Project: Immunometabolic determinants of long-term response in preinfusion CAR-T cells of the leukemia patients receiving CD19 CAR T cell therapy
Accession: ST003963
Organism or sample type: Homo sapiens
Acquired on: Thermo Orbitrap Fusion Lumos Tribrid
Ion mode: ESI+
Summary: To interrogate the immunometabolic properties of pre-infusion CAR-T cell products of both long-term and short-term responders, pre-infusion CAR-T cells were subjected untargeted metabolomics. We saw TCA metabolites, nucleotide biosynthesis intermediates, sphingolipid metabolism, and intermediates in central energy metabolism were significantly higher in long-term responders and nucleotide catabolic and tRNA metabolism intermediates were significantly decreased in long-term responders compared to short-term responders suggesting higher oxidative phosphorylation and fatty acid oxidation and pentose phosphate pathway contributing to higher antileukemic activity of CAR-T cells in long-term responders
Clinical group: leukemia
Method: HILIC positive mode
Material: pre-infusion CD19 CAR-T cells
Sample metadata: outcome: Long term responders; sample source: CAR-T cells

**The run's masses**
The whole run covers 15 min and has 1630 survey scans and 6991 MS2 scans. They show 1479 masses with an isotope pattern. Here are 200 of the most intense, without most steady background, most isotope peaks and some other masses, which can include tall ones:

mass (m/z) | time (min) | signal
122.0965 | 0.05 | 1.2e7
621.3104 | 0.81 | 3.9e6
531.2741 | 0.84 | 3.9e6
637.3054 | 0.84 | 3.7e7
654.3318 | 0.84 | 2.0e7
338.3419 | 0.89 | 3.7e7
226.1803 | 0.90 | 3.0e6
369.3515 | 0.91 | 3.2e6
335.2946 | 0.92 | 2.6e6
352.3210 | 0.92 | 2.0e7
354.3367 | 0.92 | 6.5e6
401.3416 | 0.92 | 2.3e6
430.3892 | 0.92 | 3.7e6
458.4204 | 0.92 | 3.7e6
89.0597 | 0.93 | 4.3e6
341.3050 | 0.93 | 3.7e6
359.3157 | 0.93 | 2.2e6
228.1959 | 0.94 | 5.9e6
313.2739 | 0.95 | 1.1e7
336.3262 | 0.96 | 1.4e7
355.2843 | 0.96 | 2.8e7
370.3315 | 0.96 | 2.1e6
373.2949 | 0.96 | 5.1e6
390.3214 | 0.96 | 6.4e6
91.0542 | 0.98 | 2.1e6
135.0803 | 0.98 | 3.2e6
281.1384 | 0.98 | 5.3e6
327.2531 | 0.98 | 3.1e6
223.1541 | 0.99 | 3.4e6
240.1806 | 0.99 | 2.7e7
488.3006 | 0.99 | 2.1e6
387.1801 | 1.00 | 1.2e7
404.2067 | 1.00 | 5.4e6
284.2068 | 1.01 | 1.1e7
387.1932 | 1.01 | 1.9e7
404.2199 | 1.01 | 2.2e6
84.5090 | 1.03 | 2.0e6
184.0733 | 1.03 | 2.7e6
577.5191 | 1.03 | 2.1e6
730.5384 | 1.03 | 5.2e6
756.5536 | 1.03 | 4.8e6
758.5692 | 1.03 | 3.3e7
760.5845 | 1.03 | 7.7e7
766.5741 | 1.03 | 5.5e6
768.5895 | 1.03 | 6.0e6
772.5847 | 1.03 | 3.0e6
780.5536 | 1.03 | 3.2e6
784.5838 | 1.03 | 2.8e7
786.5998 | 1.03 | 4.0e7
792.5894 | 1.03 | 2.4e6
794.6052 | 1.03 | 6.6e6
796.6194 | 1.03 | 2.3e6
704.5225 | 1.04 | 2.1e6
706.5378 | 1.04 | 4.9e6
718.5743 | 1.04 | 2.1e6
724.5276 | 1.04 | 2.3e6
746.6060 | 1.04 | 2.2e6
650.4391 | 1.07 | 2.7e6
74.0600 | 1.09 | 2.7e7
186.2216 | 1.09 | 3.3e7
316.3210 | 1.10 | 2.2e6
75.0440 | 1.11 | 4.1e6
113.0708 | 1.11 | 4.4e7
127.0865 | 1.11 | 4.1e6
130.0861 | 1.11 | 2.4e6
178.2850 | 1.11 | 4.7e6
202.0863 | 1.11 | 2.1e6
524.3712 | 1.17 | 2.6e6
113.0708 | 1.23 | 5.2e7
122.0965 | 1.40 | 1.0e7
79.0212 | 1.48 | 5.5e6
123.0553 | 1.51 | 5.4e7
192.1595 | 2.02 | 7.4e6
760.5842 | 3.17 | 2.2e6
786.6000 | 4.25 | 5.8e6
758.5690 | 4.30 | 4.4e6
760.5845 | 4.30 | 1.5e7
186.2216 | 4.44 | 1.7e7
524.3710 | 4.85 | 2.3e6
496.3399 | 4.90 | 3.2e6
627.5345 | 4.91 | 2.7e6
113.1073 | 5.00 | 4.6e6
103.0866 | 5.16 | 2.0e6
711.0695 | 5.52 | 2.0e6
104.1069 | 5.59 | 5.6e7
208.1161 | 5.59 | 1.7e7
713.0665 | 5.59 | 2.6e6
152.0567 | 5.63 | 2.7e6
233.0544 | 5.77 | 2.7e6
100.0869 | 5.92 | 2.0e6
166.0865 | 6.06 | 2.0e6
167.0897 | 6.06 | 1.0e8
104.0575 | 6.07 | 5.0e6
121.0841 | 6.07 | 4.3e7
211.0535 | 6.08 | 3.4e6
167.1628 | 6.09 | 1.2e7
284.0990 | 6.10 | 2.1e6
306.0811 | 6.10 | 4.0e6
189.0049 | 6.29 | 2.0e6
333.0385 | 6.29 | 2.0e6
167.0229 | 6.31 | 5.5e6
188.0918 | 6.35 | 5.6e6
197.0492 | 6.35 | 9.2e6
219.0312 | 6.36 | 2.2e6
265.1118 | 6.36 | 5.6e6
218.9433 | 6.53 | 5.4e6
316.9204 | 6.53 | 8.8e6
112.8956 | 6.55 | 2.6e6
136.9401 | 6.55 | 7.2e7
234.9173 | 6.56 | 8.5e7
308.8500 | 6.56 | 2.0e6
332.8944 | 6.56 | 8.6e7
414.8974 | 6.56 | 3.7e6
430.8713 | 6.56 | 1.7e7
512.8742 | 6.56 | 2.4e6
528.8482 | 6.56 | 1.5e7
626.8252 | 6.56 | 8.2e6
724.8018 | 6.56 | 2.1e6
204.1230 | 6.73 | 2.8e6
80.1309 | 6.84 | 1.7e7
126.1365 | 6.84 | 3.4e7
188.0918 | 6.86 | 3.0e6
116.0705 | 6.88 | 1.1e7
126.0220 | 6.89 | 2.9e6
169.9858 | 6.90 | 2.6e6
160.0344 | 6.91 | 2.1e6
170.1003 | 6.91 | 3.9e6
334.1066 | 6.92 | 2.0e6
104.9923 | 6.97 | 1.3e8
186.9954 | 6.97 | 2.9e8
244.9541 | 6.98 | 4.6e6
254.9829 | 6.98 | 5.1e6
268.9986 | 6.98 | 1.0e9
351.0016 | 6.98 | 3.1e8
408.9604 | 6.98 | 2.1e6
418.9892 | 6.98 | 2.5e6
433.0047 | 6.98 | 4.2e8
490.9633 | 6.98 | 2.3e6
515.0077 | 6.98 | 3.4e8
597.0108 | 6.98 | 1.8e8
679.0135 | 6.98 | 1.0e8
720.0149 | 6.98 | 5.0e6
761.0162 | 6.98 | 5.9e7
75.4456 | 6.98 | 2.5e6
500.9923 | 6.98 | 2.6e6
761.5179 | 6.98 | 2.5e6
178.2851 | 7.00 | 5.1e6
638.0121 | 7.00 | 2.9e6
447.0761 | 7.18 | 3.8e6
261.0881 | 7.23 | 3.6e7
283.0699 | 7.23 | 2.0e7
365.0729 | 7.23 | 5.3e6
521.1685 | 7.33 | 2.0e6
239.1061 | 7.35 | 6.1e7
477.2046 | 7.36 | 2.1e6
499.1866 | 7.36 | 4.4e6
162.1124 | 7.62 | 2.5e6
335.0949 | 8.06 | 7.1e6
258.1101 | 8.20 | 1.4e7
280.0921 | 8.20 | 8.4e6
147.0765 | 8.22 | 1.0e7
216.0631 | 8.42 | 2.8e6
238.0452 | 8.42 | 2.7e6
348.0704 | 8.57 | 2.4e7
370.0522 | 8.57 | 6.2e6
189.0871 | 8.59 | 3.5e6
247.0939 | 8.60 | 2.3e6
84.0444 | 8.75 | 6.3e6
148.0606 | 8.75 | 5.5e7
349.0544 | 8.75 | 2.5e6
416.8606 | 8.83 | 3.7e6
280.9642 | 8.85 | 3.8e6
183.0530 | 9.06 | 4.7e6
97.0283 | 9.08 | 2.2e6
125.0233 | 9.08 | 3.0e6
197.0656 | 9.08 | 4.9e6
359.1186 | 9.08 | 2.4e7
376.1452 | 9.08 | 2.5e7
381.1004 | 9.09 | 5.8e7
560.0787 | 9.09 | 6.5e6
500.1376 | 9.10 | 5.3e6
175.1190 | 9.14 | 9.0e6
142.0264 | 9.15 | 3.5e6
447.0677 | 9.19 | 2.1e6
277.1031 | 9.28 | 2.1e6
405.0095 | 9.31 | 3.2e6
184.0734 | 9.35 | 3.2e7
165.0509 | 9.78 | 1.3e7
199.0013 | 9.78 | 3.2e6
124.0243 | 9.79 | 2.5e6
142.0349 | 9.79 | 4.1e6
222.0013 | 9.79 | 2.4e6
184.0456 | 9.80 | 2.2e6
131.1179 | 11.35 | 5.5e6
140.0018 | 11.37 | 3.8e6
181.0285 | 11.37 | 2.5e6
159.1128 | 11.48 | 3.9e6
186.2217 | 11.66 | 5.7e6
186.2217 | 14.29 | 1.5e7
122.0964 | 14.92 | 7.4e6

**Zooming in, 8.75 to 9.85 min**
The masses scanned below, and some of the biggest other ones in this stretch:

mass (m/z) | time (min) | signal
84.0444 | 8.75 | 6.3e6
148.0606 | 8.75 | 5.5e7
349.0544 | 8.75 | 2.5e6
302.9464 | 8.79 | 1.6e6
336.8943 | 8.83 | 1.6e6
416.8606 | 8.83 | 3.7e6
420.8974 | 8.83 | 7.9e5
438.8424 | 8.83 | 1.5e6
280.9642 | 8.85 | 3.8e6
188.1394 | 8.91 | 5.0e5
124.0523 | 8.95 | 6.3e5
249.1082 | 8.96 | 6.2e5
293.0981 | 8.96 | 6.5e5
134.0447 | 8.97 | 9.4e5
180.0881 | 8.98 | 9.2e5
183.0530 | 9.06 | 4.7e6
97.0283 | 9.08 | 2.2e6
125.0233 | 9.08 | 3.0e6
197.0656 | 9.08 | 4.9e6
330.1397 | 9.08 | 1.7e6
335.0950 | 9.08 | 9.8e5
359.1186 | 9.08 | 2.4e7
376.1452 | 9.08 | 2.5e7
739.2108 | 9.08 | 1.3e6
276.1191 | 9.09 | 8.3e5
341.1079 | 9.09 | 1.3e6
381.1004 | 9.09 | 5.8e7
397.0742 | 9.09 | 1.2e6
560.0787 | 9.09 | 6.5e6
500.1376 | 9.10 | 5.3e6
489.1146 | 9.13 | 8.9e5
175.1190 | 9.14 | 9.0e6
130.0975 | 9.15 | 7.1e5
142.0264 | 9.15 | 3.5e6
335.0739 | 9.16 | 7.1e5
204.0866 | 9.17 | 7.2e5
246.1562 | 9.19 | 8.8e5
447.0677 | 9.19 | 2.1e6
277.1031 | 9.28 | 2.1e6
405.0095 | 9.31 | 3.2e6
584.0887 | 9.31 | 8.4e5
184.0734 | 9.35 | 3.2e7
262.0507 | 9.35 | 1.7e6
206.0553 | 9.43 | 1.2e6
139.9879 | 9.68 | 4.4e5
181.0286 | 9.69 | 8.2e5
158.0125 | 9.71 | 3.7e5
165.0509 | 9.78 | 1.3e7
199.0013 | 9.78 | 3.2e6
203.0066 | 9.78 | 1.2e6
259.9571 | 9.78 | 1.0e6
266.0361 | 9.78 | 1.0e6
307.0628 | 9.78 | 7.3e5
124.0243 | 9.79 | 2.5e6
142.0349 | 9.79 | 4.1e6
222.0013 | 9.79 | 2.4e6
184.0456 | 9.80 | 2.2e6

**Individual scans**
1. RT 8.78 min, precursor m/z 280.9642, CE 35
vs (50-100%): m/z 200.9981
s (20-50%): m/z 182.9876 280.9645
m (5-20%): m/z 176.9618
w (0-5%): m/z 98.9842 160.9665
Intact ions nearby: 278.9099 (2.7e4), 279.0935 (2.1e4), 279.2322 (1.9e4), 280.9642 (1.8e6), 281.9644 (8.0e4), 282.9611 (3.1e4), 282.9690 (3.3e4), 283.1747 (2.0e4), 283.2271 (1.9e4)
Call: Neutral losses: HPO3 to 200.9981, H3PO4 to 182.9876. Formula candidates: C4H11O8P2S+, score 0.10.

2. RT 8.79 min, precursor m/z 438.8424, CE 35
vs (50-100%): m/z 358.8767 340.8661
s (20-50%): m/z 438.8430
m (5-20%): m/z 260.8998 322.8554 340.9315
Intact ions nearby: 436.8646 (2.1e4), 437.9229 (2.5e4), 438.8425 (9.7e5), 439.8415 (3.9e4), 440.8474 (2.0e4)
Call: Reads as inorganic or metal-containing ion.

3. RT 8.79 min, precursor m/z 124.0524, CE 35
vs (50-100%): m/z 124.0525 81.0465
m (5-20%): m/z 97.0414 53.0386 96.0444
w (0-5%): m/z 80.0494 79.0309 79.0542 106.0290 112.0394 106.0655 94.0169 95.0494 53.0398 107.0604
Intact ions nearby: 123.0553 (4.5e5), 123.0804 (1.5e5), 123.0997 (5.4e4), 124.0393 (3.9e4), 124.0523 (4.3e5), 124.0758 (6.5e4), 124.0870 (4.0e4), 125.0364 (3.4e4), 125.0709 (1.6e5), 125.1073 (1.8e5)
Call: Neutral losses: HCN to 97.0414, HNCO to 81.0465. Low-mass fragments fit 96.0444 C5H6NO+, 80.0494 C5H6N+, 53.0386 C4H5+.

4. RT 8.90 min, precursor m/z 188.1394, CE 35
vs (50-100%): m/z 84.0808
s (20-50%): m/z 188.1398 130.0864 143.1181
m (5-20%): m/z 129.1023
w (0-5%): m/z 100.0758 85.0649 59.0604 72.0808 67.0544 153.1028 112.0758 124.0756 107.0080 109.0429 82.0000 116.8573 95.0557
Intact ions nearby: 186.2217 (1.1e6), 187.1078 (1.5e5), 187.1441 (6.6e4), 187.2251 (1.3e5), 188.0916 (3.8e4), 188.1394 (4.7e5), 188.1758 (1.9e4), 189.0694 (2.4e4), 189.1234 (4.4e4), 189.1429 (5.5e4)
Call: NIL, C8H17N3O2, [M+H]+, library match (level 2). SMILES CC(N)=NCCCCC(N)C(=O)O. Class: Organic acids and derivatives > Carboxylic acids and derivatives.
Assigned peaks: m/z 188.1398 C8H18N3O2+ precursor | m/z 143.1181 C7H15N2O+ | m/z 130.0864 C6H12NO2+ (piece *CCCCC(N)C(=O)O) | m/z 112.0758 C6H10NO+ | m/z 85.0649 C5H9O+ | m/z 84.0808 C5H10N+ | m/z 59.0604 C2H7N2+

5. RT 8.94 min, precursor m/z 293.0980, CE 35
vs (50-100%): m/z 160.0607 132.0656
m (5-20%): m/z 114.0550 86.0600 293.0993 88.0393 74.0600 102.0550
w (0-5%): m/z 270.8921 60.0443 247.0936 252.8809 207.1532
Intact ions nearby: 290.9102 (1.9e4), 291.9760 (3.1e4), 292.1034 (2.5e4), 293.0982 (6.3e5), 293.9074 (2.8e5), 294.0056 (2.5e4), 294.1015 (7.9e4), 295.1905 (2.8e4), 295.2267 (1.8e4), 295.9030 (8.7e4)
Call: EDTA, C10H16N2O8, [M+H]+, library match (level 2). SMILES O=C(O)CN(CCN(CC(=O)O)CC(=O)O)CC(=O)O. Compound class: Organic acids and derivatives > Carboxylic acids and derivatives.
Assigned peaks: m/z 293.0993 C10H17N2O8+ precursor | m/z 160.0607 C6H10NO4+ (piece *CCN(CC(=O)O)CC(=O)O) | m/z 132.0656 C5H10NO3+ | m/z 114.0550 C5H8NO2+ | m/z 102.0550 C4H8NO2+ | m/z 88.0393 C3H6NO2+ | m/z 86.0600 C4H8NO+ | m/z 74.0600 C3H8NO+ | m/z 60.0443 C2H6NO+

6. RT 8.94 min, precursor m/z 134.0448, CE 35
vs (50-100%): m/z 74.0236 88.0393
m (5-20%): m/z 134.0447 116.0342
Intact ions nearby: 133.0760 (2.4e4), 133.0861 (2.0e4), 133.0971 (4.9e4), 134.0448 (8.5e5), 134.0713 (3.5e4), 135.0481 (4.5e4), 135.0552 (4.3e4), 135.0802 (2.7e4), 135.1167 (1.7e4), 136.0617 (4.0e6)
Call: C4H7NO4, seen as [M+H]+; assigned to Aspartic acid, NC(CC(=O)O)C(=O)O. Class: Carboxylic acids and derivatives.
Assigned peaks: m/z 134.0447 C4H8NO4+ precursor | m/z 116.0342 C4H6NO3+ | m/z 88.0393 C3H6NO2+ | m/z 74.0236 C2H4NO2+
Structure candidates for C4H7NO4 [M+H]+, most likely first: 97% Aspartic acid, NC(CC(=O)O)C(=O)O | 3% none of these

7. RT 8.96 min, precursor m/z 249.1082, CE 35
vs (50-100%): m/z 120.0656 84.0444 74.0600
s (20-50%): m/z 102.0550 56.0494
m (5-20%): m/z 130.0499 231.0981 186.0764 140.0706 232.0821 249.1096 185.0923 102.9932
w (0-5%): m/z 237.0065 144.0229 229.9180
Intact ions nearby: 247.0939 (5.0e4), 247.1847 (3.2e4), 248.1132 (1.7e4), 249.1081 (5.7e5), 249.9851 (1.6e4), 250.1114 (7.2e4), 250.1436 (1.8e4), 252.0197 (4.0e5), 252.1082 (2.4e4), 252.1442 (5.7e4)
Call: Ion C9H17N2O6+, likely [M+H]+ of C9H16N2O6; structure open. Class: Carboxylic acids and derivatives.
Assigned peaks: m/z 249.1096 C9H17N2O6+ precursor | m/z 232.0821 C9H14NO6+ | m/z 231.0981 C9H15N2O5+ | m/z 186.0764 C8H12NO4+ | m/z 185.0923 C8H13N2O3+ | m/z 140.0706 C7H10NO2+ | m/z 130.0499 C5H8NO3+ | m/z 120.0656 C4H10NO3+ | m/z 102.0550 C4H8NO2+ | m/z 84.0444 C4H6NO+ | m/z 74.0600 C3H8NO+ | m/z 56.0494 C3H6N+
Structure candidates for C9H16N2O6 [M+H]+, most likely first: 61% gamma-glutamylthreonine, CC(O)C(NC(=O)CCC(N)C(=O)O)C(=O)O | 39% none of these

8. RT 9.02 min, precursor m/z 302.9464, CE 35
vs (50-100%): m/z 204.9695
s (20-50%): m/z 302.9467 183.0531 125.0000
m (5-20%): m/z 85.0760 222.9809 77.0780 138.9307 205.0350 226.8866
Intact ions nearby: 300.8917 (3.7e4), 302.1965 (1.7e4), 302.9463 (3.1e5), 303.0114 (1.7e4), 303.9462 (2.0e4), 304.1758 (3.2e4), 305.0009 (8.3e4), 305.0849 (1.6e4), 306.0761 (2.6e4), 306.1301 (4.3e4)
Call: Reads as inorganic or metal-containing ion. A better scan would help confirm this.

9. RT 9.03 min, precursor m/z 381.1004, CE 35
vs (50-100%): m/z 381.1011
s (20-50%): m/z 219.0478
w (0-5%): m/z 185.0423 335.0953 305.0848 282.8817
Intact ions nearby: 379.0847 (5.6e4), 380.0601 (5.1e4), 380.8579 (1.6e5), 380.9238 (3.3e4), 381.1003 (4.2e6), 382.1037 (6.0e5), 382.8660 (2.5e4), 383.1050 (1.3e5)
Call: Tentatively Lactobionic acid, O=C(O)C(O)C(O)C(OC1OC(CO)C(O)C(O)C1O)C(O)CO or a related isomer (C12H22O12, [M+Na]+).
Assigned peaks: m/z 381.1011 C12H22NaO12+ precursor | m/z 335.0953 C11H20NaO10+ | m/z 219.0478 C6H12NaO7+ | m/z 185.0423 C6H10NaO5+

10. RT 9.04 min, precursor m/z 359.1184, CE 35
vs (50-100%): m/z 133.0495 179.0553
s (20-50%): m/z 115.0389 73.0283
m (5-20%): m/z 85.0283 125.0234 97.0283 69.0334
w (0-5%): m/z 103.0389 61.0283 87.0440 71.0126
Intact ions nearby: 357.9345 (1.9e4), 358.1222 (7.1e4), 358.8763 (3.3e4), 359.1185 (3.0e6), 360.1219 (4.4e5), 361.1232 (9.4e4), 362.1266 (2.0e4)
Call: Elutes with scan 9, and the two masses fit one molecule, C12H22O12, as [M+Na]+ there and [M+H]+ here. [M+H]+ of Lactobionic acid (C12H22O12); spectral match. O=C(O)C(O)C(O)C(OC1OC(CO)C(O)C(O)C1O)C(O)CO Regioisomers cannot be ruled out by MS2. Belongs to Fatty Acyls.
Assigned peaks: m/z 179.0553 C6H11O6+ | m/z 133.0495 C5H9O4+ | m/z 125.0234 C6H5O3+ | m/z 115.0389 C5H7O3+ | m/z 103.0389 C4H7O3+ | m/z 97.0283 C5H5O2+ | m/z 87.0440 C4H7O2+ | m/z 85.0283 C4H5O2+ | m/z 73.0283 C3H5O2+ | m/z 69.0334 C4H5O+ | m/z 61.0283 C2H5O2+

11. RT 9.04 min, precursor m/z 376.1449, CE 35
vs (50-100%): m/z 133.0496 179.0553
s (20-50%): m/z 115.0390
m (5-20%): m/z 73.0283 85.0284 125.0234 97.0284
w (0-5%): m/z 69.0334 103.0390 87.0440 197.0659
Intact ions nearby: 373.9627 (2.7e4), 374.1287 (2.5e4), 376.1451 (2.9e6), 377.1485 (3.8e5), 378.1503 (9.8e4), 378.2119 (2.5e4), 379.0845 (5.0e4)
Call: Comes out with scan 10, and together they fit one molecule, C12H22O12, as [M+H]+ there and [M+NH4]+ here. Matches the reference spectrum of Lactobionic acid. Formula C12H22O12, ion [M+NH4]+, structure OC(=O)C(O)C(O)C(OC1OC(CO)C(O)C(O)C1O)C(O)CO. Regioisomers cannot be ruled out by MS2. Compound class: Lipids and lipid-like molecules / Fatty Acyls.
Assigned peaks: m/z 197.0659 C6H13O7+ | m/z 179.0553 C6H11O6+ | m/z 133.0496 C5H9O4+ | m/z 125.0234 C6H5O3+ | m/z 115.0390 C5H7O3+ | m/z 103.0390 C4H7O3+ | m/z 97.0284 C5H5O2+ | m/z 87.0440 C4H7O2+ | m/z 85.0284 C4H5O2+ | m/z 73.0283 C3H5O2+ | m/z 69.0334 C4H5O+

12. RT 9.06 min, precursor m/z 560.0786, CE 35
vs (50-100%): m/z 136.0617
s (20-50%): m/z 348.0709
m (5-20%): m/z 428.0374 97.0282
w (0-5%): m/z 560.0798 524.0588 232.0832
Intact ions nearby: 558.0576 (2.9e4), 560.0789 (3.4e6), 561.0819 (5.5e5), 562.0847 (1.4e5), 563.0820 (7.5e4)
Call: Adenosine 5'-diphosphoribose, Nc1ncnc2c1ncn2C1OC(COP(=O)(O)OP(=O)(O)OCC(O)C(O)C(O)C=O)C(O)C1O or a close isomer (C15H23N5O14P2, [M+H]+). Class: Purine nucleotides.
Assigned peaks: m/z 560.0798 C15H24N5O14P2+ precursor | m/z 428.0374 C10H16N5O10P2+ | m/z 348.0709 C10H15N5O7P+ | m/z 136.0617 C5H6N5+ | m/z 97.0282 C5H5O2+
Structure candidates for C15H23N5O14P2 [M+H]+, most likely first: 13% Adenosine 5'-diphosphoribose, Nc1ncnc2c1ncn2C1OC(COP(=O)(O)OP(=O)(O)OCC2OC(O)C(O)C2O)C(O)C1O | 87% none of these

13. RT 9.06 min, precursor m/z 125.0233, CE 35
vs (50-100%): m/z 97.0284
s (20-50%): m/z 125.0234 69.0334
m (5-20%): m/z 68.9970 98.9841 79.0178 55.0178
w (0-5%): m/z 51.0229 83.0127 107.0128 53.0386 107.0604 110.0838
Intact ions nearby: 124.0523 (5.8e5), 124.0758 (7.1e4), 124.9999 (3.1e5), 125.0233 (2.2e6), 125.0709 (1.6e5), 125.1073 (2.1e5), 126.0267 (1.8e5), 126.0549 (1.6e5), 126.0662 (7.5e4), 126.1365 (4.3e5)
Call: Elutes with scan 10, which has this ion among its fragments, so it may be a piece formed before the scan. Going by this scan only: The ion is C6H5O3+. May be an in-source fragment.
Assigned peaks: m/z 125.0234 C6H5O3+ precursor | m/z 97.0284 C5H5O2+ | m/z 79.0178 C5H3O+ | m/z 69.0334 C4H5O+ | m/z 68.9970 C3HO2+ | m/z 55.0178 C3H3O+ | m/z 51.0229 C4H3+

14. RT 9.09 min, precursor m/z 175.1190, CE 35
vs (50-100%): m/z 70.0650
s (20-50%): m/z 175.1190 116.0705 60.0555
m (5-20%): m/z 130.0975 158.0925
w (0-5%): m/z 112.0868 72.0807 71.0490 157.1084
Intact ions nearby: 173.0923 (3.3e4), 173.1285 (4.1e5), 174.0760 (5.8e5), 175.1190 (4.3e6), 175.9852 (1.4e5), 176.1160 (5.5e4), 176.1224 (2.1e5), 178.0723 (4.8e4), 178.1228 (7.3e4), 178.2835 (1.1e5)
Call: Putatively Arginine (C6H14N4O2, [M+H]+): N=C(N)NCCCC(N)C(=O)O. (Organic acids and derivatives / Carboxylic acids and derivatives).
Assigned peaks: m/z 175.1190 C6H15N4O2+ precursor | m/z 158.0925 C6H12N3O2+ | m/z 130.0975 C5H12N3O+ | m/z 116.0705 C5H10NO2+ (piece *CCCC(N)C(=O)O) | m/z 112.0868 C5H10N3+ | m/z 72.0807 C4H10N+ | m/z 71.0490 C4H7O+ | m/z 70.0650 C4H8N+

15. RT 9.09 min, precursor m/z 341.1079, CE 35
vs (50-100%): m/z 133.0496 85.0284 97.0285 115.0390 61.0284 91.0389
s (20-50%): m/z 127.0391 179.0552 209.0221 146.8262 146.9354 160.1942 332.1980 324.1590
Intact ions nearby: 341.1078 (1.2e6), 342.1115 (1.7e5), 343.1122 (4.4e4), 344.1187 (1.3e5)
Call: The ion is C12H21O11+.
Assigned peaks: m/z 179.0552 C6H11O6+ | m/z 133.0496 C5H9O4+ | m/z 127.0391 C6H7O3+ | m/z 115.0390 C5H7O3+ | m/z 97.0285 C5H5O2+ | m/z 91.0389 C3H7O3+ | m/z 85.0284 C4H5O2+ | m/z 61.0284 C2H5O2+
Structure candidates for C12H22O12 [M+H-H2O]+, most likely first: 26% Lactobionic acid, O=C(O)C(O)C(O)C(OC1OC(CO)C(O)C(O)C1O)C(O)CO | 5% melibionic acid, O=C(O)C(O)C(O)C(O)C(O)COC1OC(CO)C(O)C(O)C1O | 69% none of these

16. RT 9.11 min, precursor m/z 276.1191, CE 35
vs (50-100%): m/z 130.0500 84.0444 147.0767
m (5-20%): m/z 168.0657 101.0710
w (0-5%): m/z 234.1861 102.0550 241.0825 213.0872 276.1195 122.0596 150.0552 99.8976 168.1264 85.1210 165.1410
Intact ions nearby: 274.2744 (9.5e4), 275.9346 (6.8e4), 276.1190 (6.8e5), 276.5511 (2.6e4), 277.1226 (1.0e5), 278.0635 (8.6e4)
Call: The ion is C10H18N3O6+. Class: Carboxylic acids and derivatives.
Assigned peaks: m/z 276.1195 C10H18N3O6+ precursor | m/z 168.0657 C8H10NO3+ | m/z 147.0767 C5H11N2O3+ | m/z 130.0500 C5H8NO3+ | m/z 102.0550 C4H8NO2+ | m/z 101.0710 C4H9N2O+ | m/z 84.0444 C4H6NO+

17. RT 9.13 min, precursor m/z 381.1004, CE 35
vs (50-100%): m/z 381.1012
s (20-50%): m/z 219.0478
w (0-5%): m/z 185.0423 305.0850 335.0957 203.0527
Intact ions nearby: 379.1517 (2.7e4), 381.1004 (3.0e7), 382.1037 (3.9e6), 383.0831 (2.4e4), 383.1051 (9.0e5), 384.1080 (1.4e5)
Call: Comes out with scan 10, and together they fit one molecule, C12H22O12, as [M+H]+ there and [M+Na]+ here. [M+Na]+, C12H22O12, C1(O)C(OC(C(O)CO)C(O)C(O)C(=O)O)OC(CO)C(O)C1O, Lactobionic acid [level 2] Stereochemistry is not determined. Compound class: Fatty Acyls.
Assigned peaks: m/z 381.1012 C12H22NaO12+ precursor | m/z 335.0957 C11H20NaO10+ | m/z 305.0850 C10H18NaO9+ | m/z 219.0478 C6H12NaO7+ | m/z 203.0527 C6H12NaO6+ | m/z 185.0423 C6H10NaO5+

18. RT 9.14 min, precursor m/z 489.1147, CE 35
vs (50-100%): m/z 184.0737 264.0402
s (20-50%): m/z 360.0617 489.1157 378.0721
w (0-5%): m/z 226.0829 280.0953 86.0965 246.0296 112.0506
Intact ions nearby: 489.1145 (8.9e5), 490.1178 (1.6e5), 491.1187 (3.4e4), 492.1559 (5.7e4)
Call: Putatively Citicoline (C14H27N4O11P2, [M]+): OC1C(COP(=O)(O)OP(=O)(O)OCC[N+](C)(C)C)OC(n2ccc(N)nc2=O)C1O. Class: Nucleosides, nucleotides, and analogues > Pyrimidine nucleotides.
Assigned peaks: m/z 489.1157 C14H27N4O11P2+ precursor | m/z 378.0721 C10H22NO10P2+ | m/z 360.0617 C10H20NO9P2+ | m/z 280.0953 C10H19NO6P+ | m/z 226.0829 C9H12N3O4+ (piece *CC1OC(n2ccc(N)nc2=O)C(O)C1O) | m/z 184.0737 C5H15NO4P+ phosphocholine head group | m/z 112.0506 C4H6N3O+ (piece *n1ccc(N)nc1=O) | m/z 86.0965 C5H12N+

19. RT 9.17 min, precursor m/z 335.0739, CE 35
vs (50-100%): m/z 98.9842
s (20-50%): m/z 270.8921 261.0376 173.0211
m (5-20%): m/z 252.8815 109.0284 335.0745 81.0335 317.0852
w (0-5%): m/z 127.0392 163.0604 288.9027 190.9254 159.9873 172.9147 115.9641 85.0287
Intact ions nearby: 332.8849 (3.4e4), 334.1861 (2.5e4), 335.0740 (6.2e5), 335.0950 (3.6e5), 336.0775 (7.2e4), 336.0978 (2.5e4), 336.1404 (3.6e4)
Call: Ion C9H20O11P+, likely [M+H]+ of C9H19O11P; structure open. Class: Glycerophospholipids.
Assigned peaks: m/z 335.0745 C9H20O11P+ precursor | m/z 261.0376 C6H14O9P+ | m/z 173.0211 C3H10O6P+ | m/z 163.0604 C6H11O5+ | m/z 127.0392 C6H7O3+ | m/z 109.0284 C6H5O2+ | m/z 98.9842 H4O4P+ | m/z 81.0335 C5H5O+
Structure candidates for C9H19O11P [M+H]+, most likely first: 39% Glycerylphosphoinositol, O=P(O)(OCC(O)CO)OC1C(O)C(O)C(O)C(O)C1O | 4% O=P(O)(OCC(O)CO)OC1OC(CO)C(O)C(O)C1O | 3% O=P(O)(OC(CO)CO)OC1C(O)C(O)C(O)C(O)C1O (in silico) | 54% none of these

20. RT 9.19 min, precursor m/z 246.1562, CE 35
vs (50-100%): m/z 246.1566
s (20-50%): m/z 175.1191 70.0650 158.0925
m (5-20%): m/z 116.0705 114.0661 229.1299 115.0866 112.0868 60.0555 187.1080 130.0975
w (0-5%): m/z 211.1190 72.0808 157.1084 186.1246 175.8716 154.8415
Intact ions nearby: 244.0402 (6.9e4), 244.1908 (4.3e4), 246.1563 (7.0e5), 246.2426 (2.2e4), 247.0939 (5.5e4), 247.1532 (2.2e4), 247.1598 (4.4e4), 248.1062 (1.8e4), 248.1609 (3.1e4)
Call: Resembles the [M+H]+ spectrum of Valylarginine (CC(C)C(N)C(=O)NC(CCCN=C(N)N)C(=O)O, m/z 274.1874); the precursor differs by -C2H4. Formula C9H19N5O3, [M+H]+. The link is tentative.
Assigned peaks: m/z 246.1566 C9H20N5O3+ precursor | m/z 229.1299 C9H17N4O3+ | m/z 211.1190 C9H15N4O2+ | m/z 187.1080 C8H15N2O3+ | m/z 186.1246 C8H16N3O2+ | m/z 175.1191 C6H15N4O2+ | m/z 158.0925 C6H12N3O2+ | m/z 157.1084 C6H13N4O+ | m/z 130.0975 C5H12N3O+ | m/z 116.0705 C5H10NO2+ | m/z 115.0866 C5H11N2O+ | m/z 114.0661 C4H8N3O+ | m/z 112.0868 C5H10N3+ | m/z 72.0808 C4H10N+ | m/z 70.0650 C4H8N+

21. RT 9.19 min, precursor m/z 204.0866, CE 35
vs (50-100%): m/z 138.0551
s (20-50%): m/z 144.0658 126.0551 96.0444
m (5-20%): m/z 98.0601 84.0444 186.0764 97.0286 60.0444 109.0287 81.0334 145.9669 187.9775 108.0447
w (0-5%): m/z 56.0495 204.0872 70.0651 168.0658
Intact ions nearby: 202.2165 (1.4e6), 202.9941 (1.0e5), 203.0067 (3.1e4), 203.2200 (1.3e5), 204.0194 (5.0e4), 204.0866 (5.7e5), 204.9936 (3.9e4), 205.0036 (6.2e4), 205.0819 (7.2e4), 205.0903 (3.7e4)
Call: The ion is C8H14NO5+. Class: Organooxygen compounds.
Assigned peaks: m/z 204.0872 C8H14NO5+ precursor | m/z 186.0764 C8H12NO4+ | m/z 168.0658 C8H10NO3+ | m/z 144.0658 C6H10NO3+ | m/z 138.0551 C7H8NO2+ | m/z 126.0551 C6H8NO2+ | m/z 109.0287 C6H5O2+ | m/z 108.0447 C6H6NO+ | m/z 98.0601 C5H8NO+ | m/z 97.0286 C5H5O2+ | m/z 96.0444 C5H6NO+ | m/z 84.0444 C4H6NO+ | m/z 81.0334 C5H5O+ | m/z 70.0651 C4H8N+ | m/z 60.0444 C2H6NO+ | m/z 56.0495 C3H6N+

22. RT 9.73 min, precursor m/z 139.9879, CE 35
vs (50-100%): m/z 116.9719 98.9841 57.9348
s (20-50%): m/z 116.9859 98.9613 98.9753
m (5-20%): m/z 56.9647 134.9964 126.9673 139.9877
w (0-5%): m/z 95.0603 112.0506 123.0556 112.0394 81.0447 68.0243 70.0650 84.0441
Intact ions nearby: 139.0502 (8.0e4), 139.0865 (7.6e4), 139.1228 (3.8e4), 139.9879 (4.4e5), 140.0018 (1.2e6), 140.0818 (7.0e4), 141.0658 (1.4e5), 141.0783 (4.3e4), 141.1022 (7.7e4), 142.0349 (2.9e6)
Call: Reads as inorganic or metal-containing ion. The spectrum may be mixed.

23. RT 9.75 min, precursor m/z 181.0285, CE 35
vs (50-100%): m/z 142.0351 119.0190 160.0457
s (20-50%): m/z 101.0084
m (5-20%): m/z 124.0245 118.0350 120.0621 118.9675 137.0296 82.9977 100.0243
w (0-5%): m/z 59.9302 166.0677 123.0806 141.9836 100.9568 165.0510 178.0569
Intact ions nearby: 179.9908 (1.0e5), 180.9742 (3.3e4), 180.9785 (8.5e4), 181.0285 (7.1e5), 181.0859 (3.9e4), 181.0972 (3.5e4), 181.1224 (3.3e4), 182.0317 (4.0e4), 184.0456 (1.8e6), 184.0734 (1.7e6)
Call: Reads as inorganic or metal-containing ion. A better scan would help confirm this.

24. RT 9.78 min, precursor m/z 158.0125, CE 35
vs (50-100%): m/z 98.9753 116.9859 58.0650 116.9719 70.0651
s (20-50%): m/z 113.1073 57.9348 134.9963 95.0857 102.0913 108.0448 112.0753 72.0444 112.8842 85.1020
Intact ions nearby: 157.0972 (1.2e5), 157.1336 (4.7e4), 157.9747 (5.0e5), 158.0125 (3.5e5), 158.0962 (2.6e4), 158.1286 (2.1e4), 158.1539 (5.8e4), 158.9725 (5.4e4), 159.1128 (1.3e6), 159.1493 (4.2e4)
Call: Reads as inorganic or metal-containing ion. A better scan would help confirm this. The spectrum may be mixed.

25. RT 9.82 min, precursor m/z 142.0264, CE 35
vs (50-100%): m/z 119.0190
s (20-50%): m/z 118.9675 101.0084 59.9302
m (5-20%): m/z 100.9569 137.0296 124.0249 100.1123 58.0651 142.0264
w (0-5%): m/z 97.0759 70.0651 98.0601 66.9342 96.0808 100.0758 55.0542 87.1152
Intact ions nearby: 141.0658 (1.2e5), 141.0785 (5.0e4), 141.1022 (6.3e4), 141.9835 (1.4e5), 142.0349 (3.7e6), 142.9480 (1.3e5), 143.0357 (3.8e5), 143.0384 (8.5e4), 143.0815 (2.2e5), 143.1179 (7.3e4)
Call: Reads as inorganic or metal-containing ion. A better scan would help confirm this. The spectrum may be mixed.

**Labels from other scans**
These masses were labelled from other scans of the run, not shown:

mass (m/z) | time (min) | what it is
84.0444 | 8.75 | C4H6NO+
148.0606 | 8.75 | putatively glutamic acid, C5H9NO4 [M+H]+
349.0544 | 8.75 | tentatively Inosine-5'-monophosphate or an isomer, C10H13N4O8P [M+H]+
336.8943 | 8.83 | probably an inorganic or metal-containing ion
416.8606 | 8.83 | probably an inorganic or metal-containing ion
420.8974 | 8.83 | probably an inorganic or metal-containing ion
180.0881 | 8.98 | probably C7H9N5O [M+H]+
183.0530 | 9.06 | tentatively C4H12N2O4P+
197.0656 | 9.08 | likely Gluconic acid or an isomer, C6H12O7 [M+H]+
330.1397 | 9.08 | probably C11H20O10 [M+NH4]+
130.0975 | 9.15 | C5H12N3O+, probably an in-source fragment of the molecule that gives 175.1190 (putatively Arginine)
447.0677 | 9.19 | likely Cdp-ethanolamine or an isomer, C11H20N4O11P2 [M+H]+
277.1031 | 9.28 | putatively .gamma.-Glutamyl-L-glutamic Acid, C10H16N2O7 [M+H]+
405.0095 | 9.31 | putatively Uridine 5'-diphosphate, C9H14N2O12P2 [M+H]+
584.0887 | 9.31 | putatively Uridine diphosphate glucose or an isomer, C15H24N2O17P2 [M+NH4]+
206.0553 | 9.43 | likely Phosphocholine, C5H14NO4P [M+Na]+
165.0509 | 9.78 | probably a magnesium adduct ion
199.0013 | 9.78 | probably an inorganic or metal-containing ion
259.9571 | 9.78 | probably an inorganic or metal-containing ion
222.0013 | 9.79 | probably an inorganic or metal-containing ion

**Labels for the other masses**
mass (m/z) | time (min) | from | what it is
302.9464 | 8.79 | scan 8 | probably an inorganic or metal-containing ion
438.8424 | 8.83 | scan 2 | probably an inorganic or metal-containing ion
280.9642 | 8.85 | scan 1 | unlabelled
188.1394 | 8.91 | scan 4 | putatively NIL, C8H17N3O2 [M+H]+
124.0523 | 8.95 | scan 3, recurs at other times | unlabelled (perhaps background, or a peak's tail)
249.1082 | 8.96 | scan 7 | probably C9H16N2O6 [M+H]+
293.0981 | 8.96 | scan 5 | putatively EDTA, C10H16N2O8 [M+H]+, usually a lab contaminant
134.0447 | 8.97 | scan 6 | Aspartic acid, C4H7NO4 [M+H]+
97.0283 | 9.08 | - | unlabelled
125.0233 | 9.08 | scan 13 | C6H5O3+
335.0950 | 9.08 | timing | probably [M+Na]+ of the molecule that gives 330.1397 (C11H20O10)
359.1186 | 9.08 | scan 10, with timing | probably [M+H]+ of the molecule that gives 381.1004 (putatively Lactobionic acid or an isomer)
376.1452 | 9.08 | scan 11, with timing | probably [M+NH4]+ of the molecule that gives 381.1004 (putatively Lactobionic acid or an isomer)
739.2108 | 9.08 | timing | probably [2M+Na]+ of the molecule that gives 381.1004 (putatively Lactobionic acid or an isomer)
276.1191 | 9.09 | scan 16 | C10H18N3O6+
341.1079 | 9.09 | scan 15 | C12H21O11+
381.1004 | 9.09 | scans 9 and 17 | putatively Lactobionic acid or an isomer, C12H22O12 [M+Na]+
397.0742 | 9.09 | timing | probably [M+K]+ of the molecule that gives 381.1004 (putatively Lactobionic acid or an isomer)
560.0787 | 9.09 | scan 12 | Adenosine 5'-diphosphoribose or an isomer, C15H23N5O14P2 [M+H]+
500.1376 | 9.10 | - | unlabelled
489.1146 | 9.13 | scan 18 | putatively Citicoline, C14H27N4O11P2 [M]+
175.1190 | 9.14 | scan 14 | putatively Arginine, C6H14N4O2 [M+H]+
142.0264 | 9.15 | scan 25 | probably an inorganic or metal-containing ion
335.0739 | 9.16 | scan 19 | probably C9H19O11P [M+H]+
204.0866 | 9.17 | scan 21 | C8H14NO5+
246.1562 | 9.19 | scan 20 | probably C9H19N5O3 [M+H]+
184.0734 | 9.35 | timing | probably [M+H]+ of the molecule that gives 206.0553 (likely Phosphocholine)
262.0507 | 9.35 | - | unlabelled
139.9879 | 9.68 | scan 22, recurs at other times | probably an inorganic or metal-containing ion (perhaps background, or a peak's tail)
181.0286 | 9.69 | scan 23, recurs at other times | probably an inorganic or metal-containing ion (perhaps background, or a peak's tail)
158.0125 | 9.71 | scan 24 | probably an inorganic or metal-containing ion
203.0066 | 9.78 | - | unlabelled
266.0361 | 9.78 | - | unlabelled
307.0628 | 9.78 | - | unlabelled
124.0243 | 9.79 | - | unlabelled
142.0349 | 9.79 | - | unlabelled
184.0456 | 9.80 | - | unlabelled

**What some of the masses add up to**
- At 9.08 min, 2 masses probably come from one molecule, C11H20O10: 330.1397 [M+NH4]+ and 335.0950 [M+Na]+.
- At 9.09 min, 5 masses probably come from one molecule, putatively Lactobionic acid or an isomer (C12H22O12): 381.1004 [M+Na]+, 359.1186 [M+H]+, 376.1452 [M+NH4]+, 397.0742 [M+K]+ and 739.2108 [2M+Na]+.
- At 9.14 min, 2 masses probably come from one molecule, putatively Arginine (C6H14N4O2): 175.1190 [M+H]+ and 130.0975 fragment.
- At 9.43 min, 2 masses probably come from one molecule, likely Phosphocholine (C5H14NO4P): 206.0553 [M+Na]+ and 184.0734 [M+H]+.